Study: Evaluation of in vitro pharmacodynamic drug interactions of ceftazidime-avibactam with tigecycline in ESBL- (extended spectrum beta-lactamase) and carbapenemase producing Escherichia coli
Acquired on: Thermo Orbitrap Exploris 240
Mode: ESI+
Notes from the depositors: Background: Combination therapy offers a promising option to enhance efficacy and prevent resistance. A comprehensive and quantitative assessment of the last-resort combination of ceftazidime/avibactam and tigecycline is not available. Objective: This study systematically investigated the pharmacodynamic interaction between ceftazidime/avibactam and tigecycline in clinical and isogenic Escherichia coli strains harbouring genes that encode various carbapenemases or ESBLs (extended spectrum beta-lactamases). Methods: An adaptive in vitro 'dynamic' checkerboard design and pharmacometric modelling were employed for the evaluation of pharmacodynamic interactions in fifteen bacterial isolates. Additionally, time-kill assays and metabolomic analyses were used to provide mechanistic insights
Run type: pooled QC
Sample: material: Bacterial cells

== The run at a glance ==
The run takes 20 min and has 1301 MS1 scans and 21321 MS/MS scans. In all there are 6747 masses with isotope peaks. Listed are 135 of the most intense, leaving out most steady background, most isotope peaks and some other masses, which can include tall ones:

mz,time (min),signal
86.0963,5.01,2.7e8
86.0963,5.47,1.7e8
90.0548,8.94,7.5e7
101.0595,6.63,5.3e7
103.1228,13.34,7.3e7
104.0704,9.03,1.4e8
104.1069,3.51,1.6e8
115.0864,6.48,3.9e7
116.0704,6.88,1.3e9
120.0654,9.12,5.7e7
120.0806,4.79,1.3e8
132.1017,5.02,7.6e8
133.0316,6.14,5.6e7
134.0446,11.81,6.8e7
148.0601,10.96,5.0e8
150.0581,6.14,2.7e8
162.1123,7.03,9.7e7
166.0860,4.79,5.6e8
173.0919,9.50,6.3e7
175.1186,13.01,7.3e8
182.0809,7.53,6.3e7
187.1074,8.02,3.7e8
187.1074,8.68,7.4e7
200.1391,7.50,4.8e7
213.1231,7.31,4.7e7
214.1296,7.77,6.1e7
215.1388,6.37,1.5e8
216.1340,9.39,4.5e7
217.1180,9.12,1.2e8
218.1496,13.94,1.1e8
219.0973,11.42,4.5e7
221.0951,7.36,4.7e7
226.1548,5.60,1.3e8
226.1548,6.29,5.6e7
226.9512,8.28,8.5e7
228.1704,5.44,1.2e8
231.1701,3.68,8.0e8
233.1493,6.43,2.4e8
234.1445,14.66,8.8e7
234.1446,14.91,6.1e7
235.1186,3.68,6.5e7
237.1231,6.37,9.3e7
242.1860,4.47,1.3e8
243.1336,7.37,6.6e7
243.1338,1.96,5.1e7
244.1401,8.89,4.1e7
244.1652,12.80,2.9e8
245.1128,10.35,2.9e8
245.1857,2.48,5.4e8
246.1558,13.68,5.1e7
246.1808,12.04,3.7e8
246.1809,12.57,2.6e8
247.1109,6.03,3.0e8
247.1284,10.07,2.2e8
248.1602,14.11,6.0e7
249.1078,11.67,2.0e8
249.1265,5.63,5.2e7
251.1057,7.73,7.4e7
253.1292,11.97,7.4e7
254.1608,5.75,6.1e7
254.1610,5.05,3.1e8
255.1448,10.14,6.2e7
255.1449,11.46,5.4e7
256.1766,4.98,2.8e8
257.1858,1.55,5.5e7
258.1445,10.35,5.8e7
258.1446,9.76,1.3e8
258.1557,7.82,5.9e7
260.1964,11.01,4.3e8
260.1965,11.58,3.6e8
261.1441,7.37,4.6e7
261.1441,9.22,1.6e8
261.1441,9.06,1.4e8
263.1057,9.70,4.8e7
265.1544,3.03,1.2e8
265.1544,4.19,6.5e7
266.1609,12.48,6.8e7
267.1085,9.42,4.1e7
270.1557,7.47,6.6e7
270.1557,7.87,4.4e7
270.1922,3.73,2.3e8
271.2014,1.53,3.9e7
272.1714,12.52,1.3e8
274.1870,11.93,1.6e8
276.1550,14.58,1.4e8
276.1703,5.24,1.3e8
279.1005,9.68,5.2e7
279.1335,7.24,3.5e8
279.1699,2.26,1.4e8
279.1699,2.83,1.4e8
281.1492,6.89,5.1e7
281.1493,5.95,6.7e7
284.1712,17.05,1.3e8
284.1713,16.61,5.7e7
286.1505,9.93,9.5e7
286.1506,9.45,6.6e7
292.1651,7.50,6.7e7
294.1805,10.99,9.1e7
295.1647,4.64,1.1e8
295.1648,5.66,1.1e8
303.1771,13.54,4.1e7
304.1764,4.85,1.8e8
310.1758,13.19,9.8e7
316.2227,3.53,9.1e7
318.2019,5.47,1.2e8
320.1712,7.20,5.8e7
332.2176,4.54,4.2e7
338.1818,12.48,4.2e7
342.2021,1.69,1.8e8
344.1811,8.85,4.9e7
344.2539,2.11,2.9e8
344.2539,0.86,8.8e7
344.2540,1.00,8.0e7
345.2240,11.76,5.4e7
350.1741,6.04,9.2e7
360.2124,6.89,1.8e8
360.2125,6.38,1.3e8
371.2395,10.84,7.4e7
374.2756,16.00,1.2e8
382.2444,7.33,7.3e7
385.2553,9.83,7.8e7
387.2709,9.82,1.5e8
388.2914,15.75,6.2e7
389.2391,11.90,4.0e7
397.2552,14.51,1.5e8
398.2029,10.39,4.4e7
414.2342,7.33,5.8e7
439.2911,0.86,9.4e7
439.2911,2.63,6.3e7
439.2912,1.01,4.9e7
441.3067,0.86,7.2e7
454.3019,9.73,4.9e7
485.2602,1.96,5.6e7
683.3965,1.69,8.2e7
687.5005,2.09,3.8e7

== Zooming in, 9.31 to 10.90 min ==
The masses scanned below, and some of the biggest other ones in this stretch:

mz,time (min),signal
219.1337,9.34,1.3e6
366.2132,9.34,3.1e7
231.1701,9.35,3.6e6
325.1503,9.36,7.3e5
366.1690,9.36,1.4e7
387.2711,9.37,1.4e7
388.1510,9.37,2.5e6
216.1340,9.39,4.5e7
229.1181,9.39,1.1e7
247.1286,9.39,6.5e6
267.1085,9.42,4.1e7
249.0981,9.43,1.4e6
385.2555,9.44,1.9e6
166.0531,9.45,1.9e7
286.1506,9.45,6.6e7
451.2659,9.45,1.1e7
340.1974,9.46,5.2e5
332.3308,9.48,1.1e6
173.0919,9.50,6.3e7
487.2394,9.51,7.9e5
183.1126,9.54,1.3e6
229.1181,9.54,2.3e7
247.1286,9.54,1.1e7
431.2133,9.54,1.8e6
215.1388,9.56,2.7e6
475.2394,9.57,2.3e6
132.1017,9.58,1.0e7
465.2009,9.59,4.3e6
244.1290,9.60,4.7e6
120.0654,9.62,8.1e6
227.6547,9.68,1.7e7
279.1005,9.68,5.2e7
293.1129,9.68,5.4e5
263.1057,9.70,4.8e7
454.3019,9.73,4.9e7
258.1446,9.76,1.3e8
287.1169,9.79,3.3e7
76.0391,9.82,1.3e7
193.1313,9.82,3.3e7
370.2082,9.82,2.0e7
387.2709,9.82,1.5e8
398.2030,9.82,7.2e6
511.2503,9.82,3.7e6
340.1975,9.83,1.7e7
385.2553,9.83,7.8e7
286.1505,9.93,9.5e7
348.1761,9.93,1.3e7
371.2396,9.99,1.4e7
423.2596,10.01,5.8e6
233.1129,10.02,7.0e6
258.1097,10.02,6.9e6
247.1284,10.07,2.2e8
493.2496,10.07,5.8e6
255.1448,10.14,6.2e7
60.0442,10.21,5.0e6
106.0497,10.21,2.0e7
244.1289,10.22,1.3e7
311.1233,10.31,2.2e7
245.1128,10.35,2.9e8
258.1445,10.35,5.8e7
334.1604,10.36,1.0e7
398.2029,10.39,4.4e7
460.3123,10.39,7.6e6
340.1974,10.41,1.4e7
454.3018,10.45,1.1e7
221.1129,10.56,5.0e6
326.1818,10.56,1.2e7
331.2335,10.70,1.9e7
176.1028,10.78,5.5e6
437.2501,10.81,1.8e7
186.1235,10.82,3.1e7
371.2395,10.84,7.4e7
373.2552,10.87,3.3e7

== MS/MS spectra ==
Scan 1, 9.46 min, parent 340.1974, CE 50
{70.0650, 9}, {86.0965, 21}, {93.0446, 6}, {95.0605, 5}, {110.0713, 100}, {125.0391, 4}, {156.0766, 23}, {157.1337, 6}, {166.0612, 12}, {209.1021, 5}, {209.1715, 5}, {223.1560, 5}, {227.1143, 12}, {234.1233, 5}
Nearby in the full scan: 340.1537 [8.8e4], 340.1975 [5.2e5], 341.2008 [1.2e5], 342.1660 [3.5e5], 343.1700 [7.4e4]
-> C15H26N5O4+; most likely C15H25N5O4 as [M+H]+. No structure assigned.
Possible structures for C15H25N5O4 [M+H]+ (probability): 0.46 CCC(C)C(N)C(=O)NC(Cc1cnc[nH]1)C(=O)NC(C)C(=O)O; 0.04 CC(C)CC(N)C(=O)NC(Cc1cnc[nH]1)C(=O)NC(C)C(=O)O; 0.50 not listed
Peaks: 70.0650: C4H8N+; 86.0965: C5H12N+; 93.0446: C5H5N2+; 95.0605: C5H7N2+; 110.0713: C5H8N3+; 156.0766: C6H10N3O2+; 157.1337: C8H17N2O+; 166.0612: C7H8N3O2+; 223.1560: C11H19N4O+; 227.1143: C9H15N4O3+; 234.1233: C12H16N3O2+

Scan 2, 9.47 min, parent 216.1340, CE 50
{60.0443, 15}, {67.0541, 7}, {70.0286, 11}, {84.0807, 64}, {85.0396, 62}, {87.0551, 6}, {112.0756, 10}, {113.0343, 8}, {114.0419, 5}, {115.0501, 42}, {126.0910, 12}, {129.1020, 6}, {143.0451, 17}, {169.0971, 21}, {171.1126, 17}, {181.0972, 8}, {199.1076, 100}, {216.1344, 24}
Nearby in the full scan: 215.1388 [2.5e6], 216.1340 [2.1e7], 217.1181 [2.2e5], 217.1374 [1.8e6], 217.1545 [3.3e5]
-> The ion is C9H18N3O3+. Likely class: Carboxylic acids and derivatives.
Peaks: 60.0443: C2H6NO+; 67.0541: C5H7+; 70.0286: C3H4NO+; 84.0807: C5H10N+; 85.0396: C3H5N2O+; 87.0551: C3H7N2O+; 112.0756: C6H10NO+; 113.0343: C4H5N2O2+; 115.0501: C4H7N2O2+; 126.0910: C7H12NO+ loss of C2H6N2O2; 129.1020: C6H13N2O+ loss of C3H5NO2; 143.0451: C5H7N2O3+ loss of C4H11N; 169.0971: C8H13N2O2+ loss of CH5NO; 171.1126: C8H15N2O2+ loss of CH3NO; 181.0972: C9H13N2O2+ loss of H2O + NH3; 199.1076: C9H15N2O3+ loss of NH3; 216.1344: C9H18N3O3+ (precursor)

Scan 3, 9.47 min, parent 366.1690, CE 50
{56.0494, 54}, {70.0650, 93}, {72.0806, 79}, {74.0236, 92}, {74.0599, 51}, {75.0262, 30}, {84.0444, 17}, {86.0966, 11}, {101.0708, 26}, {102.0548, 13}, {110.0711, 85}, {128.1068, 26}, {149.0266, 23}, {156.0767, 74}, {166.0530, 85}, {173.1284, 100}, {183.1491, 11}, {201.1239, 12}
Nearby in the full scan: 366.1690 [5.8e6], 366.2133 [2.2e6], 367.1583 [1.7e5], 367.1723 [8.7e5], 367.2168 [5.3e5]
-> C14H28N3O6S+; most likely C14H27N3O6S as [M+H]+. No structure assigned.
Possible structures for C14H27N3O6S [M+H]+ (probability): 0.18 CC(C)C(NC(=O)C(N)C(C)O)C(=O)NC(CCS(C)=O)C(=O)O (in silico); 0.82 not listed
Peaks: 56.0494: C3H6N+; 70.0650: C4H8N+; 72.0806: C4H10N+; 74.0236: C2H4NO2+; 74.0599: C3H8NO+; 84.0444: C4H6NO+; 86.0966: C5H12N+; 101.0708: C4H9N2O+; 102.0548: C4H8NO2+; 110.0711: C5H8N3+; 128.1068: C7H14NO+; 149.0266: C5H9O3S+; 156.0767: C6H10N3O2+; 166.0530: C5H12NO3S+; 173.1284: C8H17N2O2+; 183.1491: C10H19N2O+; 201.1239: C9H17N2O3+

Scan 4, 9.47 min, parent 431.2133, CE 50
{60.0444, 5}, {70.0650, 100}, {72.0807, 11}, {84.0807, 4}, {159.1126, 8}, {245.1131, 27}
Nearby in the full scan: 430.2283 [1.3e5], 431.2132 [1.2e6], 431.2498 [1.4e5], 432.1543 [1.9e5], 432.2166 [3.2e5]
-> C18H31N4O8+; most likely C18H30N4O8 as [M+H]+. No structure assigned.
Possible structures for C18H30N4O8 [M+H]+ (probability): 0.15 CC(C)C(NC(=O)C(N)CO)C(=O)N1CCCC1C(=O)NC(CCC(=O)O)C(=O)O (in silico); 0.85 not listed
Peaks: 60.0444: C2H6NO+; 70.0650: C4H8N+; 72.0807: C4H10N+; 84.0807: C5H10N+; 159.1126: C7H15N2O2+; 245.1131: C10H17N2O5+

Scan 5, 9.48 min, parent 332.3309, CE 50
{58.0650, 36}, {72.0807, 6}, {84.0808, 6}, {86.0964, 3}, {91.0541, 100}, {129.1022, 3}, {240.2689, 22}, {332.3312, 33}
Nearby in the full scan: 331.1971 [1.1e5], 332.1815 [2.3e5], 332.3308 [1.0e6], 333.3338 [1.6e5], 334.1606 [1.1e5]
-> The ion is C23H42N+. Likely class: Benzene and substituted derivatives.
Peaks: 58.0650: C3H8N+; 72.0807: C4H10N+; 84.0808: C5H10N+; 91.0541: C7H7+; 240.2689: C16H34N+ loss of C7H8; 332.3312: C23H42N+ (precursor)

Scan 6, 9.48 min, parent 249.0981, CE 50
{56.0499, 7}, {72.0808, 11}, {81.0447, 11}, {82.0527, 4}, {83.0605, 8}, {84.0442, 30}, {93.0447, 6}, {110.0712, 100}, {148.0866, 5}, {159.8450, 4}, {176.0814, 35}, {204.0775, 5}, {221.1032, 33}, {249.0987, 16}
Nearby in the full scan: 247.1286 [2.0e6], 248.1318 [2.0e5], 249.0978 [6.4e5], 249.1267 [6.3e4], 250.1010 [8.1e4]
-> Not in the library, but it fragments like Cyclo(his-pro) (O=C1NC(Cc2cnc[nH]2)C(=O)N2CCCC12) offset by +13.9793 = +O -H2. Likely C11H12N4O3, observed as [M+H]+. Reads as CH2 oxidized to a carbonyl. The formula is firmer than the structure.
Peaks: 56.0499: C3H6N+; 81.0447: C4H5N2+; 83.0605: C4H7N2+; 84.0442: C4H6NO+; 93.0447: C5H5N2+; 110.0712: C5H8N3+; 176.0814: C9H10N3O+ loss of C2H3NO2; 204.0775: C10H10N3O2+ loss of CH3NO; 221.1032: C10H13N4O2+ loss of CO; 249.0987: C11H13N4O3+ (precursor)

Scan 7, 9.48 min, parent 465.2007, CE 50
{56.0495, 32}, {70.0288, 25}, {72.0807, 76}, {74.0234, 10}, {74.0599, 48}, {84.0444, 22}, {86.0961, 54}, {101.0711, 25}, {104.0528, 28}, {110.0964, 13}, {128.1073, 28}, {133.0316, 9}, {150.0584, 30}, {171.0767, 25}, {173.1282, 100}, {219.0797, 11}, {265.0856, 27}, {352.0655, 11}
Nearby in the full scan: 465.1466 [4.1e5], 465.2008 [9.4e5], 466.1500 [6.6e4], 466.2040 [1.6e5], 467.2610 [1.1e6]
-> C18H33N4O8S+; most likely C18H32N4O8S as [M+H]+. No structure assigned. Likely class: Carboxylic acids and derivatives.
Possible structures for C18H32N4O8S [M+H]+ (probability): 0.06 CSCCC(NC(=O)C(CC(=O)O)NC(=O)C(NC(=O)C(N)C(C)O)C(C)C)C(=O)O (in silico); 0.05 CSCCC(NC(=O)CC(NC(=O)C(NC(=O)C(N)C(C)O)C(C)C)C(=O)O)C(=O)O (in silico); 0.89 not listed
Peaks: 56.0495: C3H6N+; 70.0288: C3H4NO+; 72.0807: C4H10N+; 74.0234: C2H4NO2+; 74.0599: C3H8NO+; 84.0444: C4H6NO+; 86.0961: C5H12N+; 101.0711: C4H9N2O+; 104.0528: C4H10NS+; 110.0964: C7H12N+; 128.1073: C7H14NO+; 133.0316: C5H9O2S+; 150.0584: C5H12NO2S+; 171.0767: C7H11N2O3+; 173.1282: C8H17N2O2+; 265.0856: C9H17N2O5S+

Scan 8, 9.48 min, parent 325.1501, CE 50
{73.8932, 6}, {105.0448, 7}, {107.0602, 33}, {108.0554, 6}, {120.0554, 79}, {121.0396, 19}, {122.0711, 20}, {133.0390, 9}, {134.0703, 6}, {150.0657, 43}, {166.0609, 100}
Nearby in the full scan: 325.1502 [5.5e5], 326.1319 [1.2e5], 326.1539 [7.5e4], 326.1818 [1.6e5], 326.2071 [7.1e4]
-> The ion is C14H21N4O5+.
Peaks: 105.0448: C6H5N2+; 107.0602: C6H7N2+; 108.0554: C5H6N3+; 120.0554: C6H6N3+; 121.0396: C6H5N2O+; 122.0711: C6H8N3+; 133.0390: C7H5N2O+; 134.0703: C7H8N3+; 150.0657: C7H8N3O+; 166.0609: C7H8N3O2+

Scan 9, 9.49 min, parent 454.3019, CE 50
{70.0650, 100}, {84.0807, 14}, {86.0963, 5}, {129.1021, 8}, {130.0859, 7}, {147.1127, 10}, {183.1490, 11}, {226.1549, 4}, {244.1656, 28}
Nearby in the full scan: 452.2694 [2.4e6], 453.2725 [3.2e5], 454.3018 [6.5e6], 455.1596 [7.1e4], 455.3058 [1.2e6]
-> The ion is C22H40N5O5+. Likely class: Polypeptides.
Peaks: 70.0650: C4H8N+; 84.0807: C5H10N+; 86.0963: C5H12N+; 129.1021: C6H13N2O+; 130.0859: C6H12NO2+; 147.1127: C6H15N2O2+; 183.1490: C10H19N2O+; 226.1549: C11H20N3O2+; 244.1656: C11H22N3O3+

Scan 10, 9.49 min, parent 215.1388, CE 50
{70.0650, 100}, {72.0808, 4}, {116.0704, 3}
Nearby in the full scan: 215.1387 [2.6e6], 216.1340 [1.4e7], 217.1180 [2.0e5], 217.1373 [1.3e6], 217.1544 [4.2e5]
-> The ion is C10H19N2O3+. Likely class: Carboxylic acids and derivatives. May be an in-source fragment.
Peaks: 70.0650: C4H8N+

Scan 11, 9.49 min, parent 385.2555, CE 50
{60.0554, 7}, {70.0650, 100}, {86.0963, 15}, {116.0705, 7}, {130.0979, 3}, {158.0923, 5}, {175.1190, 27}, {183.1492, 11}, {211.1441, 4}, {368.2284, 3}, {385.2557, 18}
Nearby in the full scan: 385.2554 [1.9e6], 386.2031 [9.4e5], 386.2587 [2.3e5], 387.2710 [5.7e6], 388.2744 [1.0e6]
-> C17H33N6O4+; most likely C17H32N6O4 as [M+H]+. No structure assigned.
Possible structures for C17H32N6O4 [M+H]+ (probability): 0.34 prolylisoleucylarginine, CCC(C)C(NC(=O)C1CCCN1)C(=O)NC(CCCN=C(N)N)C(=O)O; 0.05 Pro-Leu-Arg, CC(C)CC(NC(=O)C1CCCN1)C(=O)NC(CCCN=C(N)N)C(=O)O; 0.61 not listed
Peaks: 70.0650: C4H8N+; 86.0963: C5H12N+; 116.0705: C5H10NO2+; 158.0923: C6H12N3O2+; 175.1190: C6H15N4O2+; 183.1492: C10H19N2O+; 385.2557: C17H33N6O4+ (precursor)

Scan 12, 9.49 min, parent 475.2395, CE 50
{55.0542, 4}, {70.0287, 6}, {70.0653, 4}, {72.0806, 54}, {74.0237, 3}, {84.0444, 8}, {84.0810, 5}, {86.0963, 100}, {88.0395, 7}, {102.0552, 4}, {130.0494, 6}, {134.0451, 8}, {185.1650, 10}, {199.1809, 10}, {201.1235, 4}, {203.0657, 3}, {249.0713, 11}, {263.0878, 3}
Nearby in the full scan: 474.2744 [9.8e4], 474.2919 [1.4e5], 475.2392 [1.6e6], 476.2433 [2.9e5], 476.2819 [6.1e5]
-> C20H35N4O9+; most likely C20H34N4O9 as [M+H]+. No structure assigned. Likely class: Polypeptides.
Peaks: 70.0287: C3H4NO+; 70.0653: C4H8N+; 72.0806: C4H10N+; 84.0444: C4H6NO+; 84.0810: C5H10N+; 86.0963: C5H12N+; 88.0395: C3H6NO2+; 130.0494: C5H8NO3+; 134.0451: C4H8NO4+; 185.1650: C10H21N2O+; 199.1809: C11H23N2O+; 201.1235: C9H17N2O3+; 249.0713: C8H13N2O7+

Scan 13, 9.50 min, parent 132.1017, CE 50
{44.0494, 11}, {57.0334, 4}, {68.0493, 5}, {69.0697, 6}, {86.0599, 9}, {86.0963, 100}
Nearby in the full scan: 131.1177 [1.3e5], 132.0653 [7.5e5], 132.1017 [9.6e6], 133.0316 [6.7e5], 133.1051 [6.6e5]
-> C6H13NO2, [M+H]+: Leucine or an isomer (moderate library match). CC(C)CC(N)C(=O)O Alternative with the same formula: Norleucine (CCCCC(N)C(=O)O). Belongs to Organic acids and derivatives > Carboxylic acids and derivatives.
Peaks: 44.0494: C2H6N+ loss of C4H8O2; 69.0697: C5H9+ loss of CH5NO2; 86.0963: C5H12N+ loss of CH2O2

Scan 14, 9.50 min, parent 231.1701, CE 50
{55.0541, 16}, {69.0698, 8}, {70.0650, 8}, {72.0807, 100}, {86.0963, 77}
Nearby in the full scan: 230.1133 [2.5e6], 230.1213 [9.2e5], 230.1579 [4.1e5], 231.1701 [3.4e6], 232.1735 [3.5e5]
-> Neutral formula C11H22N2O3 ([M+H]+); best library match ValylIsoleucine, SMILES C(N)(C(=O)NC(C(=O)O)C(C)CC)C(C)C. Stereochemistry is not determined.
Peaks: 55.0541: C4H7+; 70.0650: C4H8N+; 72.0807: C4H10N+; 86.0963: C5H12N+

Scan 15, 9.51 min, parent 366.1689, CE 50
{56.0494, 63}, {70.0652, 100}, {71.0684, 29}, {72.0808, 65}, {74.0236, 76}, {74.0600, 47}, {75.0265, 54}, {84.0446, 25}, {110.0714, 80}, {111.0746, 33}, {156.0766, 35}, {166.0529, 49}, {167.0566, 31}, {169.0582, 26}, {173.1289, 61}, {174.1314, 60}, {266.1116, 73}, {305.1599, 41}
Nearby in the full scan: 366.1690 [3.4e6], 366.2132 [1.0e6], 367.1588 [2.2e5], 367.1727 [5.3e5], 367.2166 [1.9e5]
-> C14H28N3O6S+; most likely C14H27N3O6S as [M+H]+. No structure assigned.
Possible structures for C14H27N3O6S [M+H]+ (probability): 0.18 CC(C)C(NC(=O)C(N)C(C)O)C(=O)NC(CCS(C)=O)C(=O)O (in silico); 0.82 not listed
Peaks: 56.0494: C3H6N+; 70.0652: C4H8N+; 72.0808: C4H10N+; 74.0236: C2H4NO2+; 74.0600: C3H8NO+; 75.0265: C3H7S+; 84.0446: C4H6NO+; 110.0714: C5H8N3+; 156.0766: C6H10N3O2+; 166.0529: C5H12NO3S+; 167.0566: C8H9NO3+•; 173.1289: C8H17N2O2+; 174.1314: C9H20NS+

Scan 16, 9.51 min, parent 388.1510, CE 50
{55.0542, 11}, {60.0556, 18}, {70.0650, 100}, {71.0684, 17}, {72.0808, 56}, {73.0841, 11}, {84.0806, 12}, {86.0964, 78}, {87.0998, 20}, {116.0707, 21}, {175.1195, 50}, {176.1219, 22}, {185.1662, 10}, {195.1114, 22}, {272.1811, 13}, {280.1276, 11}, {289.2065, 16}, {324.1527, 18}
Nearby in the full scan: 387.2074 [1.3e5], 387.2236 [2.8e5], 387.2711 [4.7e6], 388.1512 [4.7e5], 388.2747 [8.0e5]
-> Appears at about the same time as scan 3, and the two masses fit one molecule, C14H27N3O6S, as [M+H]+ there and [M+Na]+ here. The ion is then C14H27N3NaO6S+.
Peaks: 55.0542: C4H7+; 70.0650: C4H8N+; 72.0808: C4H10N+; 84.0806: C5H10N+; 86.0964: C5H12N+; 116.0707: C5H10NO2+; 175.1195: C9H16N2Na+; 324.1527: C13H23N3NaO5+ loss of CH4OS

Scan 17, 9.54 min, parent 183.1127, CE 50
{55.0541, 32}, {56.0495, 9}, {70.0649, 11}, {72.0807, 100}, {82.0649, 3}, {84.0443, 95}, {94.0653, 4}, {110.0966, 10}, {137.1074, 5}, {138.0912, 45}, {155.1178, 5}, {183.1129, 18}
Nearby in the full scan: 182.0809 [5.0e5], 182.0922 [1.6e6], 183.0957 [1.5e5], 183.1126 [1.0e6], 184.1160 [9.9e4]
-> The ion is C9H15N2O2+. Likely class: Carboxylic acids and derivatives. May be an in-source fragment.
Peaks: 55.0541: C4H7+; 56.0495: C3H6N+; 70.0649: C4H8N+; 72.0807: C4H10N+; 84.0443: C4H6NO+ loss of C5H9NO; 110.0966: C7H12N+ loss of C2H3NO2; 137.1074: C8H13N2+ loss of CH2O2; 138.0912: C8H12NO+ loss of CH3NO; 155.1178: C8H15N2O+ loss of CO; 183.1129: C9H15N2O2+ (precursor)

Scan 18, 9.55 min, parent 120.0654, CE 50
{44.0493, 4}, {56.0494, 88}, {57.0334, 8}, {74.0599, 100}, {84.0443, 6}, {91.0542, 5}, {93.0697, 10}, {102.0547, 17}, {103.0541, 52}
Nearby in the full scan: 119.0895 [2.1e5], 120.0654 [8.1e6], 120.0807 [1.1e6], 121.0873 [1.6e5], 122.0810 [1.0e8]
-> [M+H]+, C4H9NO3, CC(O)C(N)C(=O)O, threonine [level 2] The spectrum does not separate it from Homoserine (NC(CCO)C(=O)O).
Peaks: 56.0494: C3H6N+ loss of CH2O2 + H2O; 57.0334: C3H5O+ loss of CH5NO2; 74.0599: C3H8NO+ loss of CH2O2; 84.0443: C4H6NO+ loss of 2 H2O; 102.0547: C4H8NO2+ loss of H2O

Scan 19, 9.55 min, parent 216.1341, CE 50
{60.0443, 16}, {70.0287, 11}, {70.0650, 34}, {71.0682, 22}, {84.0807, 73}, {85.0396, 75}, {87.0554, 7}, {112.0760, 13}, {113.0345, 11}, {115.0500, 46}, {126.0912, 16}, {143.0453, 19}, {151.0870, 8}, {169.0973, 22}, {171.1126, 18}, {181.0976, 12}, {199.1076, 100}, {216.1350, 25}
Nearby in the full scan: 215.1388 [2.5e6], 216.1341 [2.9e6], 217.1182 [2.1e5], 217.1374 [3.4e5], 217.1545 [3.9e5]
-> The ion is C9H18N3O3+. Likely class: Carboxylic acids and derivatives.
Peaks: 60.0443: C2H6NO+; 70.0287: C3H4NO+; 70.0650: C4H8N+; 84.0807: C5H10N+; 85.0396: C3H5N2O+; 87.0554: C3H7N2O+; 112.0760: C6H10NO+; 113.0345: C4H5N2O2+; 115.0500: C4H7N2O2+; 126.0912: C7H12NO+ loss of C2H6N2O2; 143.0453: C5H7N2O3+ loss of C4H11N; 151.0870: C8H11N2O+; 169.0973: C8H13N2O2+ loss of CH5NO; 171.1126: C8H15N2O2+ loss of CH3NO; 181.0976: C9H13N2O2+ loss of H2O + NH3; 199.1076: C9H15N2O3+ loss of NH3; 216.1350: C9H18N3O3+ (precursor)

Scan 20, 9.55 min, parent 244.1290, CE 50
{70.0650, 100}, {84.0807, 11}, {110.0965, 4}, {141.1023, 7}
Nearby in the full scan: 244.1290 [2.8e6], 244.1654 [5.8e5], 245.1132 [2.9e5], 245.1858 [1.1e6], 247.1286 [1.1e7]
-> The ion is C10H18N3O4+.
Peaks: 70.0650: C4H8N+; 84.0807: C5H10N+; 141.1023: C7H13N2O+

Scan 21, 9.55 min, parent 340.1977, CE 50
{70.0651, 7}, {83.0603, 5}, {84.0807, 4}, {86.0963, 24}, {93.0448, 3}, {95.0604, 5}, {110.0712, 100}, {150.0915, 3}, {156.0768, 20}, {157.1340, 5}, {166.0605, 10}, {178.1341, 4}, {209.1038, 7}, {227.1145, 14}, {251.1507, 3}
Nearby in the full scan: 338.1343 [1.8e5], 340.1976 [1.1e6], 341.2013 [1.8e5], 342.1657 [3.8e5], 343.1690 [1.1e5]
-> C15H26N5O4+; most likely C15H25N5O4 as [M+H]+. No structure assigned. Likely class: Polypeptides.
Possible structures for C15H25N5O4 [M+H]+ (probability): 0.46 CCC(C)C(N)C(=O)NC(Cc1cnc[nH]1)C(=O)NC(C)C(=O)O; 0.04 CC(C)CC(N)C(=O)NC(Cc1cnc[nH]1)C(=O)NC(C)C(=O)O; 0.50 not listed
Peaks: 70.0651: C4H8N+; 83.0603: C4H7N2+; 86.0963: C5H12N+; 95.0604: C5H7N2+; 110.0712: C5H8N3+; 156.0768: C6H10N3O2+; 157.1340: C8H17N2O+; 166.0605: C7H8N3O2+; 178.1341: C10H16N3+; 209.1038: C9H13N4O2+; 227.1145: C9H15N4O3+

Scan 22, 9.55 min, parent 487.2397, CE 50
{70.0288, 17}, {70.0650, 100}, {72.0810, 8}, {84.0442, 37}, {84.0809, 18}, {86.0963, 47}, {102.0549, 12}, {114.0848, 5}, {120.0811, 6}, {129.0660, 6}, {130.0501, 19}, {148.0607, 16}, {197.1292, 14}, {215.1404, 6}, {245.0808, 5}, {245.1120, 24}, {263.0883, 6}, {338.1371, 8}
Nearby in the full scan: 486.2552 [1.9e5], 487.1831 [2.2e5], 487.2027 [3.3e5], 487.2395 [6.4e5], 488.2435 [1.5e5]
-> C21H35N4O9+; most likely C21H34N4O9 as [M+H]+. No structure assigned. Likely class: Polypeptides.
Peaks: 70.0288: C3H4NO+; 70.0650: C4H8N+; 72.0810: C4H10N+; 84.0442: C4H6NO+; 84.0809: C5H10N+; 86.0963: C5H12N+; 102.0549: C4H8NO2+; 120.0811: C8H10N+; 129.0660: C5H9N2O2+; 130.0501: C5H8NO3+; 148.0607: C5H10NO4+; 197.1292: C10H17N2O2+; 245.0808: C14H13O4+; 245.1120: C10H17N2O5+

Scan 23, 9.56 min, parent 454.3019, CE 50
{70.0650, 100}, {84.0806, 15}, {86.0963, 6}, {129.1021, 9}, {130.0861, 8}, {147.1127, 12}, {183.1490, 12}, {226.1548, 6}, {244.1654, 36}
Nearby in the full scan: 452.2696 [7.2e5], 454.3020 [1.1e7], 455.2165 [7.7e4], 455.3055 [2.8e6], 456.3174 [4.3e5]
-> The ion is C22H40N5O5+. Likely class: Polypeptides.
Peaks: 70.0650: C4H8N+; 84.0806: C5H10N+; 86.0963: C5H12N+; 129.1021: C6H13N2O+; 130.0861: C6H12NO2+; 147.1127: C6H15N2O2+; 183.1490: C10H19N2O+; 226.1548: C11H20N3O2+; 244.1654: C11H22N3O3+

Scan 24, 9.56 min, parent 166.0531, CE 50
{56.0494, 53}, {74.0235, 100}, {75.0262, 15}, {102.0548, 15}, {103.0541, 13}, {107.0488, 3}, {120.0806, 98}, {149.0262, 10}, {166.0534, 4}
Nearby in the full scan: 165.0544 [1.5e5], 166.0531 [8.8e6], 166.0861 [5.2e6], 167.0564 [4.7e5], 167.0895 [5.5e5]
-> The ion is C5H12NO3S+. Likely class: Carboxylic acids and derivatives. May be an in-source fragment.
Peaks: 56.0494: C3H6N+; 74.0235: C2H4NO2+ loss of C3H8OS; 102.0548: C4H8NO2+ loss of CH4OS; 149.0262: C5H9O3S+ loss of NH3; 166.0534: C5H12NO3S+ (precursor)

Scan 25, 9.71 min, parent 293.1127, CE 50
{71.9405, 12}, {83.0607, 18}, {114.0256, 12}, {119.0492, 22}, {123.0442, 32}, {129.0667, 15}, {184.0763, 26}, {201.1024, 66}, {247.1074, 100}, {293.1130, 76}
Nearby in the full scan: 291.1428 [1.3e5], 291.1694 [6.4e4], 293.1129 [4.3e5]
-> C14H17N2O5+; most likely C14H16N2O5 as [M+H]+. No structure assigned. Likely class: Carboxylic acids and derivatives.
Peaks: 83.0607: C4H7N2+; 119.0492: C8H7O+; 123.0442: C7H7O2+; 129.0667: C5H9N2O2+; 184.0763: C12H10NO+; 201.1024: C12H13N2O+ loss of C2H4O4; 247.1074: C13H15N2O3+ loss of CH2O2; 293.1130: C14H17N2O5+ (precursor)

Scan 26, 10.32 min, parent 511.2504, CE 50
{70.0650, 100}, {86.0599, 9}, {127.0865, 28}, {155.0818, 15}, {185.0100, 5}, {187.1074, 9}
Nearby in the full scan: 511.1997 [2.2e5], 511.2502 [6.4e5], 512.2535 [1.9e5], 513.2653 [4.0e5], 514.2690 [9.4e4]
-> Tentatively CC(NC(=O)C1CCCN1C(=O)CNC(=O)C1CC(O)CN1C(=O)C1CCCN1C(=O)CN)C(=O)O or a related isomer (C22H34N6O8, [M+H]+). Likely class: Polypeptides.
Peaks: 70.0650: C4H8N+; 86.0599: C4H8NO+; 127.0865: C6H11N2O+; 155.0818: C7H11N2O2+; 187.1074: C8H15N2O3+

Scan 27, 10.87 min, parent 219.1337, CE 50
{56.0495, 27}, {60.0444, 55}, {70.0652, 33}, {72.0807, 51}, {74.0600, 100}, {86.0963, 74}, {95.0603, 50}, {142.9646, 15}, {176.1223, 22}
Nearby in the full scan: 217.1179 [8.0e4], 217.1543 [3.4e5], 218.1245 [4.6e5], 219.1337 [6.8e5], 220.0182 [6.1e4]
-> The ion is C9H19N2O4+.
Peaks: 56.0495: C3H6N+; 60.0444: C2H6NO+; 70.0652: C4H8N+; 72.0807: C4H10N+; 74.0600: C3H8NO+; 86.0963: C5H12N+; 95.0603: C5H7N2+

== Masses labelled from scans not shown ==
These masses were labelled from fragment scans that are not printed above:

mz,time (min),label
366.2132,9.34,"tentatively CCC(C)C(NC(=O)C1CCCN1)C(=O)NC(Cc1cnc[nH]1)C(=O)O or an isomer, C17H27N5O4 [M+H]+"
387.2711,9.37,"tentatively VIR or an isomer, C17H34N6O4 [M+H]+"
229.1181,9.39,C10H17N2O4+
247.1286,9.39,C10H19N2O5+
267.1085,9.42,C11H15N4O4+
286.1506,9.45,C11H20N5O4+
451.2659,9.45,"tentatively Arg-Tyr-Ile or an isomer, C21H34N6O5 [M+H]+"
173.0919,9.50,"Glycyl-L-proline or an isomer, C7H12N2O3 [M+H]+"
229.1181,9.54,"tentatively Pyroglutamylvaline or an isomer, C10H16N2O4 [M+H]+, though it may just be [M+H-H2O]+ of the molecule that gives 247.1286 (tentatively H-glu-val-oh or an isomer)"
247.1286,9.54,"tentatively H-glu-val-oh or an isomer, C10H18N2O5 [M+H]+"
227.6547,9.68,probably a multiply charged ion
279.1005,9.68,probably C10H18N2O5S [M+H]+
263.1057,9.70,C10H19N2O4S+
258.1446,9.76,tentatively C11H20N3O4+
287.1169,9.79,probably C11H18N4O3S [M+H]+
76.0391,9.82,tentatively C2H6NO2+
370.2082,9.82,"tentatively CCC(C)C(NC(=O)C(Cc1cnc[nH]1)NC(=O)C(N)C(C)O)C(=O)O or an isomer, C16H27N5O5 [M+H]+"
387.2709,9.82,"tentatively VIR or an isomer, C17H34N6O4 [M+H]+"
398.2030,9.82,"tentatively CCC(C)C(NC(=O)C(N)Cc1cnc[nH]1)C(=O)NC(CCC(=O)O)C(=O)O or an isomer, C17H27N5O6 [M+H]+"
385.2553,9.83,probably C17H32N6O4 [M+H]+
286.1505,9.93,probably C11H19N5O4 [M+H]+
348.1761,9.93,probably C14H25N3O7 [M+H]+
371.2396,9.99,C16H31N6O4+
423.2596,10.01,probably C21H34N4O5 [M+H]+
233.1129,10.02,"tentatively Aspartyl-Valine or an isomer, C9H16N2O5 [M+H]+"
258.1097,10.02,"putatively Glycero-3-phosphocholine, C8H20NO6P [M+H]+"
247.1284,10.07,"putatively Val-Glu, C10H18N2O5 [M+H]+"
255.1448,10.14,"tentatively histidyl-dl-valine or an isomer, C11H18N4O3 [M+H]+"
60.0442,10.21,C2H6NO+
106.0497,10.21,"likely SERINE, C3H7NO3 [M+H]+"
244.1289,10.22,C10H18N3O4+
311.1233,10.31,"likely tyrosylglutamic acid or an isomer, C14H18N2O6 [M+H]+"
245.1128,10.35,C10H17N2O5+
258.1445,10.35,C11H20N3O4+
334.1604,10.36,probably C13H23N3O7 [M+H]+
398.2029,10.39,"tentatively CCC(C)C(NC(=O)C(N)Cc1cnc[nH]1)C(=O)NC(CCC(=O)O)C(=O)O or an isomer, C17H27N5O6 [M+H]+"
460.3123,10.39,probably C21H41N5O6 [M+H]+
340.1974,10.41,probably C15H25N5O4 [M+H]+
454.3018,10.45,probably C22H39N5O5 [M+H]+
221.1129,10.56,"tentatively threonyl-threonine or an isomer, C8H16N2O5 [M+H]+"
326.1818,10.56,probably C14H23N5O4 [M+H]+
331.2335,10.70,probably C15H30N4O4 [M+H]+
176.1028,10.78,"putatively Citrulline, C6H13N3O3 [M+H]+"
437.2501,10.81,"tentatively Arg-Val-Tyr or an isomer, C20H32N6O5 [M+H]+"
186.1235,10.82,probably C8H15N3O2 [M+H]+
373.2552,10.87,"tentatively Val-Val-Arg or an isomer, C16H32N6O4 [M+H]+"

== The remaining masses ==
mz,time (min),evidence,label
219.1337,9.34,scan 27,C9H19N2O4+
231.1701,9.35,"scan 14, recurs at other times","putatively ValylIsoleucine or an isomer, C11H22N2O3 [M+H]+ (perhaps background, or a peak's tail)"
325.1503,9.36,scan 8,C14H21N4O5+
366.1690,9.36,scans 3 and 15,probably C14H27N3O6S [M+H]+
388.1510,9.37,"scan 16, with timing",probably [M+Na]+ of the molecule that gives 366.1690 (C14H27N3O6S)
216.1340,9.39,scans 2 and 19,C9H18N3O3+
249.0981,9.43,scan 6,probably C11H12N4O3 [M+H]+
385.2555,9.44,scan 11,probably C17H32N6O4 [M+H]+
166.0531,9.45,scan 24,C5H12NO3S+
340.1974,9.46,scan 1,probably C15H25N5O4 [M+H]+
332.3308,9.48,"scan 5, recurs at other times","C23H42N+ (perhaps background, or a peak's tail)"
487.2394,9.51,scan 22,probably C21H34N4O9 [M+H]+
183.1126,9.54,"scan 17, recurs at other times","C9H15N2O2+ (perhaps background, or a peak's tail)"
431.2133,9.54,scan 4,probably C18H30N4O8 [M+H]+
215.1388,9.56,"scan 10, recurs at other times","C10H19N2O3+ (perhaps background, or a peak's tail)"
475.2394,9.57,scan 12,probably C20H34N4O9 [M+H]+
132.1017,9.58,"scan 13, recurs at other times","tentatively Leucine or an isomer, C6H13NO2 [M+H]+ (perhaps background, or a peak's tail)"
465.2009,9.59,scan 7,probably C18H32N4O8S [M+H]+
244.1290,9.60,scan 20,C10H18N3O4+
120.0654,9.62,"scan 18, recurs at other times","putatively threonine or an isomer, C4H9NO3 [M+H]+ (perhaps background, or a peak's tail)"
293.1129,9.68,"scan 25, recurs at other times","probably C14H16N2O5 [M+H]+ (perhaps background, or a peak's tail)"
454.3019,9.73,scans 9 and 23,C22H40N5O5+
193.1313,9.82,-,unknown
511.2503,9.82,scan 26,"tentatively CC(NC(=O)C1CCCN1C(=O)CNC(=O)C1CC(O)CN1C(=O)C1CCCN1C(=O)CN)C(=O)O or an isomer, C22H34N6O8 [M+H]+"
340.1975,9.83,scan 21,probably C15H25N5O4 [M+H]+
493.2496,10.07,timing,probably [2M+H]+ of the molecule that gives 247.1284 (putatively Val-Glu)
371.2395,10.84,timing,probably [2M+H]+ of the molecule that gives 186.1235 (C8H15N3O2)

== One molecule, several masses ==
- At 9.36 min, 2 masses probably come from one molecule, C14H27N3O6S: 366.1690 [M+H]+ and 388.1510 [M+Na]+.
- At 10.07 min, 2 masses probably come from one molecule, putatively Val-Glu (C10H18N2O5): 247.1284 [M+H]+ and 493.2496 [2M+H]+.
- At 10.82 min, 2 masses probably come from one molecule, C8H15N3O2: 186.1235 [M+H]+ and 371.2395 [2M+H]+.